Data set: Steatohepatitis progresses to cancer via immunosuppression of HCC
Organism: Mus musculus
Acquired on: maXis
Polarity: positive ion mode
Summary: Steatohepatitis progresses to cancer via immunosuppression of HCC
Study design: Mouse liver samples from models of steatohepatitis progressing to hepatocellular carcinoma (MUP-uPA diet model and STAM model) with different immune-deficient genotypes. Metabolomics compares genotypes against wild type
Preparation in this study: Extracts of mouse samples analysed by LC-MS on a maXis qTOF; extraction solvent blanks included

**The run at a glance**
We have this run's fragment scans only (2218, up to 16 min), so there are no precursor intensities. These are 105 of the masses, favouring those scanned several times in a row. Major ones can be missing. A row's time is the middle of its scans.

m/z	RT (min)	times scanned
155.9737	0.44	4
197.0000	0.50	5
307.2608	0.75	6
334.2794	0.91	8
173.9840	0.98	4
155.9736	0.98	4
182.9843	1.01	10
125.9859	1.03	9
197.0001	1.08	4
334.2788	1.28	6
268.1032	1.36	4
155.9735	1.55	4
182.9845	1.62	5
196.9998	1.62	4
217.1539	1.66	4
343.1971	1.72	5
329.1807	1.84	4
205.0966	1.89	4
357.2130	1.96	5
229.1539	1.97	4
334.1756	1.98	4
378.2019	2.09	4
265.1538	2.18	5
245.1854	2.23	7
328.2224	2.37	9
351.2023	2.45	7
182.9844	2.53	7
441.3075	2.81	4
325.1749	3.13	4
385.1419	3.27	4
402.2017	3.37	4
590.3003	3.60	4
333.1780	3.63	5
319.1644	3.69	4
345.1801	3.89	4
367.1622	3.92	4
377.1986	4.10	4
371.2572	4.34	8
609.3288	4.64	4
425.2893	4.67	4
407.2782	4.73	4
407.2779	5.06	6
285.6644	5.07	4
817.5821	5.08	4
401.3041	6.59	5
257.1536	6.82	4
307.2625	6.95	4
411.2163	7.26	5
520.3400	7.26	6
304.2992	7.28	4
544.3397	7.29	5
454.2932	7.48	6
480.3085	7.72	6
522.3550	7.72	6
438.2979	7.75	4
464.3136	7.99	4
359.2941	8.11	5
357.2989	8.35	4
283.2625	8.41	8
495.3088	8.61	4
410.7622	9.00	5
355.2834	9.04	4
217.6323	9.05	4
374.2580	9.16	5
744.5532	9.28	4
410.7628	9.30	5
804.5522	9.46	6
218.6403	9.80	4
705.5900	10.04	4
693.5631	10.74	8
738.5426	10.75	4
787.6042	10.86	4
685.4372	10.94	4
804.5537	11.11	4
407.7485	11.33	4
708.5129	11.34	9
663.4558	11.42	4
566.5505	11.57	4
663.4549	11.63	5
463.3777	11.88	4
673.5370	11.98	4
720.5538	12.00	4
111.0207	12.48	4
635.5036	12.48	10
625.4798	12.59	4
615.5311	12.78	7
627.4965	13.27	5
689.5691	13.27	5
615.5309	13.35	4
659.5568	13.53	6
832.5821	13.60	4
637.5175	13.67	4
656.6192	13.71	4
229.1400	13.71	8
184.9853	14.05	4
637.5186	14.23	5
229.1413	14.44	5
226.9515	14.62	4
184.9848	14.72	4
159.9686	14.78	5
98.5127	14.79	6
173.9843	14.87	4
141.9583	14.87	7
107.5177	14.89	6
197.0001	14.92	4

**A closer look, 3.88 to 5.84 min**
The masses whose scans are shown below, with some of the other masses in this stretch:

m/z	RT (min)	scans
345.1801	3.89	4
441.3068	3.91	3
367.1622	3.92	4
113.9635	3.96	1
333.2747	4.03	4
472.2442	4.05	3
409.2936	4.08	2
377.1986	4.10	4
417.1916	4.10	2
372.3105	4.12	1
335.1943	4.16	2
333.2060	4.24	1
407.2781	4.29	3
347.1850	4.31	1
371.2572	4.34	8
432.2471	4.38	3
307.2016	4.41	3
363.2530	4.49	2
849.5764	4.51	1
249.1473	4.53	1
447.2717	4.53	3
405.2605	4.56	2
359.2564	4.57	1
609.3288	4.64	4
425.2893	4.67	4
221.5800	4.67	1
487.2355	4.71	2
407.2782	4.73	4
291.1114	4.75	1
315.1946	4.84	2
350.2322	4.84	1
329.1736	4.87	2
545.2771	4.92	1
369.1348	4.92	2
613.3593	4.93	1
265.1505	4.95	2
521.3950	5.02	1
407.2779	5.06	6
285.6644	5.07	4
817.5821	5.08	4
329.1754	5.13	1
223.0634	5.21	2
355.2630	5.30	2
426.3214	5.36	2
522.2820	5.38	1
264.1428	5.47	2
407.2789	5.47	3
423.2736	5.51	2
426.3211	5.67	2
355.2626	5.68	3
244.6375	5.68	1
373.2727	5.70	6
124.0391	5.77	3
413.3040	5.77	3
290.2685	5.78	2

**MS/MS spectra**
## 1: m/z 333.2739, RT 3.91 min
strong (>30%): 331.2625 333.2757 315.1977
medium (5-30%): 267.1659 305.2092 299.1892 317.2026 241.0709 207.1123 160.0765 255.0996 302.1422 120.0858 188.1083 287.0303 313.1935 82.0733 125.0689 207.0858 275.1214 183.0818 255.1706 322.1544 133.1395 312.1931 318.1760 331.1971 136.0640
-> Best ion formula, uncertain: C20H38NaO2+. Another ion of the same compound would help confirm this. Some main peaks are unassigned, so the spectrum may be mixed.

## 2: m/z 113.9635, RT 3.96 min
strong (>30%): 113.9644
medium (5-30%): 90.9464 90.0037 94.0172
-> Probably not a sample metabolite as such: iron adduct ion, FeC2H4NO+. This scan alone may not settle the call.

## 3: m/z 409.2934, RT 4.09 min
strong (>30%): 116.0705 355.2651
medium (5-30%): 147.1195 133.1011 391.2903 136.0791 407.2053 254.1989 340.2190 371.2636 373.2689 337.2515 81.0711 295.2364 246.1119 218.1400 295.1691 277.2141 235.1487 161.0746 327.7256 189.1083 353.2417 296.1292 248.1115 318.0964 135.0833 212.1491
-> Best ion formula, uncertain: C24H41O5+. Some main peaks are unassigned, so the spectrum may be mixed.

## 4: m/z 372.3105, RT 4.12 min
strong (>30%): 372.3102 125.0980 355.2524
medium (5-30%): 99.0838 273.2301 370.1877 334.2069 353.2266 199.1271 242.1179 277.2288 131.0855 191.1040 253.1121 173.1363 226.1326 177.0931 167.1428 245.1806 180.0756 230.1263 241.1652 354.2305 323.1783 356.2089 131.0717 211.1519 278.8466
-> Best ion formula, uncertain: C21H42NO4+. Some main peaks are unassigned, so the spectrum may be mixed.

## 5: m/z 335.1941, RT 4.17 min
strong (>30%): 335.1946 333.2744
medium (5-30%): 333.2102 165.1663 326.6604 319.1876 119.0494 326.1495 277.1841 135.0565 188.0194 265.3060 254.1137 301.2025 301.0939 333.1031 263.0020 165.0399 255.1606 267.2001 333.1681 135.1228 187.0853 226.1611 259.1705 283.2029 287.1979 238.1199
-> Best ion formula, uncertain: C16H28N2NaO4+. Another ion of the same compound would help confirm this. Some main peaks are unassigned, so the spectrum may be mixed.

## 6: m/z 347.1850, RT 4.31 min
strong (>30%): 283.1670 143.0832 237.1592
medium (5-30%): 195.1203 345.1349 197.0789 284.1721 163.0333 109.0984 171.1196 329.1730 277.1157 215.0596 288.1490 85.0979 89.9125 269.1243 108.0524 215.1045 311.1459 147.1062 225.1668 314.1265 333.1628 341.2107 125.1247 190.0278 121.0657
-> The ion is C20H27O5+. Some main peaks are unassigned, so the spectrum may be mixed.

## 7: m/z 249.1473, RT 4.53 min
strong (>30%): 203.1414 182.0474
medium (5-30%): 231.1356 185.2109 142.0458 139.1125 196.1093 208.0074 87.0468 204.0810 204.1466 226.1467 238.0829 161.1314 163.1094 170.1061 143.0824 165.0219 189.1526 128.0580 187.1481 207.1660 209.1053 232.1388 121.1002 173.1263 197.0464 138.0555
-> Best ion formula, uncertain: C15H21O3+. Some main peaks are unassigned, so the spectrum may be mixed.

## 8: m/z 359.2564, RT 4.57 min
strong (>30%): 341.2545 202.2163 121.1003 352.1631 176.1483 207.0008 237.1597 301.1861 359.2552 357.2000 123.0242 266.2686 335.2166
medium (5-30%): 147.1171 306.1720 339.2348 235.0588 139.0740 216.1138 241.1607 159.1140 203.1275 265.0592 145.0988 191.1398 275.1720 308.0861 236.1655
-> The ion is C23H35O3+. This scan alone may not settle the call.

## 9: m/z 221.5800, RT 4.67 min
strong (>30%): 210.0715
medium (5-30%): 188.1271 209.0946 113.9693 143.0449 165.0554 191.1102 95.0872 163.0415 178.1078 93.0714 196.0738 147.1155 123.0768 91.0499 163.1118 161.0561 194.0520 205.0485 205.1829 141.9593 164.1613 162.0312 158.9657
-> Unassigned.

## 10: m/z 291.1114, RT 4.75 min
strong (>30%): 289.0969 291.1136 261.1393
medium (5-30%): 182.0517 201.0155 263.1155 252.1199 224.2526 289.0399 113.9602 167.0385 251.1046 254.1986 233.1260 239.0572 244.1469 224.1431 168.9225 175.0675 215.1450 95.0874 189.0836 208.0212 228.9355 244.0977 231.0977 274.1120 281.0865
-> Best ion formula, uncertain: C18H15N2O2+. This scan alone may not settle the call.

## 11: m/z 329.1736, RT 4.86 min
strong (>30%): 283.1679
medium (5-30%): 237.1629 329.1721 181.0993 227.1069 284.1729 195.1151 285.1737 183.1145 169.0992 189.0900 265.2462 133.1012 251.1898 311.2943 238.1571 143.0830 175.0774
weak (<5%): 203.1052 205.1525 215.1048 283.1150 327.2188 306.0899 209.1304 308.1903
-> Likely formula C20H24O4 ([M+H]+, ion C20H25O4+).
Peaks: 133.1012 C10H13+; 189.0900 C12H13O2+; 203.1052 C13H15O2+; 215.1048 C14H15O2+; 227.1069 C15H15O2+; 237.1629 C18H21+; 283.1679 C19H23O2+; 329.1721 C20H25O4+ precursor

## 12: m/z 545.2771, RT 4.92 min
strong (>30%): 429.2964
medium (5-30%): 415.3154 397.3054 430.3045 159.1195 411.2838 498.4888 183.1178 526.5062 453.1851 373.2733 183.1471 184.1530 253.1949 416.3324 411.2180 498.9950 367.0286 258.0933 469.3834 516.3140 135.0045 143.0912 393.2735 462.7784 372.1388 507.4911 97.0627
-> Best ion formula, uncertain: C27H45O9S+. This scan alone may not settle the call. Some main peaks are unassigned, so the spectrum may be mixed.

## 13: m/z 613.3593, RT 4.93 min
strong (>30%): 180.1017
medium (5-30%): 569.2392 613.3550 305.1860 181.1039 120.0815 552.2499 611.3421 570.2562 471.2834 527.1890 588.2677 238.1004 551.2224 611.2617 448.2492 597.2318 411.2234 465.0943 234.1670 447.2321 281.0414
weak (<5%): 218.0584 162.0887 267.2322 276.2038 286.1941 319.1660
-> Best ion formula, uncertain: C33H49N4O7+.
Peaks: 180.1017 C10H14NO2+; 267.2322 C17H31O2+; 281.0414 C11H9N2O7+; 305.1860 C17H25N2O3+; 319.1660 C17H23N2O4+; 411.2234 C19H31N4O6+; 471.2834 C27H39N2O5+; 613.3550 C33H49N4O7+ precursor

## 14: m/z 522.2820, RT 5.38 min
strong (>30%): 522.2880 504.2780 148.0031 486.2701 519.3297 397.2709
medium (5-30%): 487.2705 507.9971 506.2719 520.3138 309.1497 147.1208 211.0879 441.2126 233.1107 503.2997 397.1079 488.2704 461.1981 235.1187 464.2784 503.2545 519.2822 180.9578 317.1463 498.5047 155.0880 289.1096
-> Best ion formula, uncertain: C26H45NNaO6S+. This scan alone may not settle the call.

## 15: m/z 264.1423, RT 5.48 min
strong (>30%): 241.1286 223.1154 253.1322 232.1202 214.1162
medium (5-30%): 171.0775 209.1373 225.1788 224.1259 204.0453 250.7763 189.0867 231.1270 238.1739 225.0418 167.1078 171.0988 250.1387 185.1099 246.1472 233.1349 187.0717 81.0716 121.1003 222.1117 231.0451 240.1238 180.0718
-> Fragments with one fitting formula: 121.1003 C9H13+.

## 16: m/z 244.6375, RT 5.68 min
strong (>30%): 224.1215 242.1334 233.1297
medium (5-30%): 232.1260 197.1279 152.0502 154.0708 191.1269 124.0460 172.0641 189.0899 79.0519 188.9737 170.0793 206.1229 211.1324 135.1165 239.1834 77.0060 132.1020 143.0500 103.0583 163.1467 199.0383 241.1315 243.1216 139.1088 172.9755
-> Unknown.

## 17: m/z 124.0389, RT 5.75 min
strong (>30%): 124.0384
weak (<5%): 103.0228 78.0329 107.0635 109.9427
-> Likely formula C6H5NO2 ([M+H]+, ion C6H6NO2+).

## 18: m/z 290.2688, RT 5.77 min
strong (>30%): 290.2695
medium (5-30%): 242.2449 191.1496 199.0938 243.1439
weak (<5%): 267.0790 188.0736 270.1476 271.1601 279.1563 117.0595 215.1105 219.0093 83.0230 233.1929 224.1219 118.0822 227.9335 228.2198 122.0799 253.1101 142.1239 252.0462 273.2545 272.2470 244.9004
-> Best ion formula, uncertain: C16H36NO3+. This scan alone may not settle the call.

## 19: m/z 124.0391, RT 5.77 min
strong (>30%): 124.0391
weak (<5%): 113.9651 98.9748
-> The ion is C6H6NO2+. This scan alone may not settle the call.

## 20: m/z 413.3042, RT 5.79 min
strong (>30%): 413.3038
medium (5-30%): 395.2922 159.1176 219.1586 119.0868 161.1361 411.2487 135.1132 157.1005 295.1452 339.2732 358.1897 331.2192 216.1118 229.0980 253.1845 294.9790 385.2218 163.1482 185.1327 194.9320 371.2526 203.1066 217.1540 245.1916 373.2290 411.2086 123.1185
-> The ion is C27H41O3+.

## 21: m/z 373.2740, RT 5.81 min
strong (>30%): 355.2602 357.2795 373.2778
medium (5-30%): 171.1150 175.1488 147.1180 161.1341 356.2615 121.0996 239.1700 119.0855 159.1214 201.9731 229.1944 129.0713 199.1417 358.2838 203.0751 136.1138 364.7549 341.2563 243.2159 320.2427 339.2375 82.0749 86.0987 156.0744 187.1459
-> Best ion formula, uncertain: C24H37O3+. Some main peaks are unassigned, so the spectrum may be mixed.

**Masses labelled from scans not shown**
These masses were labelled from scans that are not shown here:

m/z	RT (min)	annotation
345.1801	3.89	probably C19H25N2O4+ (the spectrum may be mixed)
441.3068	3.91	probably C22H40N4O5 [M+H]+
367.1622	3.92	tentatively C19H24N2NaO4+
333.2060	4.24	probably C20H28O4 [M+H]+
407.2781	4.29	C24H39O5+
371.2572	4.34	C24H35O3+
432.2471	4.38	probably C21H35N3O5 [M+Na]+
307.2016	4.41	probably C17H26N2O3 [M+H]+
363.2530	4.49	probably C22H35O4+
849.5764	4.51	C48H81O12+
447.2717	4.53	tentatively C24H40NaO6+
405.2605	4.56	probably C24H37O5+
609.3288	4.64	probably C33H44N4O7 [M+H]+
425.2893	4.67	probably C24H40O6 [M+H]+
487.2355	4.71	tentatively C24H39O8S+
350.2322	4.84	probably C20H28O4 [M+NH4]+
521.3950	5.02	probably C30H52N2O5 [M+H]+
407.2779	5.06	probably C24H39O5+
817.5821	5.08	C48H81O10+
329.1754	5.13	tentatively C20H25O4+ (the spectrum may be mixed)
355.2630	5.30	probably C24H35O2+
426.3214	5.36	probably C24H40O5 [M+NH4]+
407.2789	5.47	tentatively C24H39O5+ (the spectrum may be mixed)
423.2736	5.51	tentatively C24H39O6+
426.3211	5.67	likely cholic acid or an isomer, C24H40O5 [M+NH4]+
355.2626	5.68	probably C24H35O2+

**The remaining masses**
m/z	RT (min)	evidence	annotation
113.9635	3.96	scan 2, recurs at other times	probably an iron adduct ion (perhaps background, or a peak's tail)
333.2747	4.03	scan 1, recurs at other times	tentatively C20H38NaO2+ (the spectrum may be mixed) (perhaps background, or a peak's tail)
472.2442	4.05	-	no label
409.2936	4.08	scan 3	tentatively C24H41O5+ (the spectrum may be mixed)
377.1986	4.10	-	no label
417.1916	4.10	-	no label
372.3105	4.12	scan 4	tentatively C21H42NO4+ (the spectrum may be mixed)
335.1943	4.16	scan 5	tentatively C16H28N2NaO4+ (the spectrum may be mixed)
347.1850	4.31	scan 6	probably C20H27O5+ (the spectrum may be mixed)
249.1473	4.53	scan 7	tentatively C15H21O3+ (the spectrum may be mixed)
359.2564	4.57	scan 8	probably C23H35O3+
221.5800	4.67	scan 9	no label
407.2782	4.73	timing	probably [M+H-H2O]+ of the molecule that gives 425.2893 (C24H40O6)
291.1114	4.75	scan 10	tentatively C18H15N2O2+
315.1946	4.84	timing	probably [M+H-H2O]+ of the molecule that gives 350.2322 (C20H28O4)
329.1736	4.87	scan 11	probably C20H24O4 [M+H]+
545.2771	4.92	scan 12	tentatively C27H45O9S+ (the spectrum may be mixed)
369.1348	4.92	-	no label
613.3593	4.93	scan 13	tentatively C33H49N4O7+
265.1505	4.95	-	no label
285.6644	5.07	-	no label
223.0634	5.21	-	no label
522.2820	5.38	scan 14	tentatively C26H45NNaO6S+
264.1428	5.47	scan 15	no label
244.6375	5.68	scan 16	no label
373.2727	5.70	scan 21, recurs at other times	tentatively C24H37O3+ (the spectrum may be mixed) (perhaps background, or a peak's tail)
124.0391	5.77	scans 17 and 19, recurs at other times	probably C6H5NO2 [M+H]+ (perhaps background, or a peak's tail)
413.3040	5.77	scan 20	probably C27H41O3+
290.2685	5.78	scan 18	tentatively C16H36NO3+

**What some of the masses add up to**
- At 4.67 min, 2 masses probably come from one molecule, C24H40O6: 425.2893 [M+H]+ and 407.2782 [M+H-H2O]+.
- At 4.84 min, 2 masses probably come from one molecule, C20H28O4: 350.2322 [M+NH4]+ and 315.1946 [M+H-H2O]+.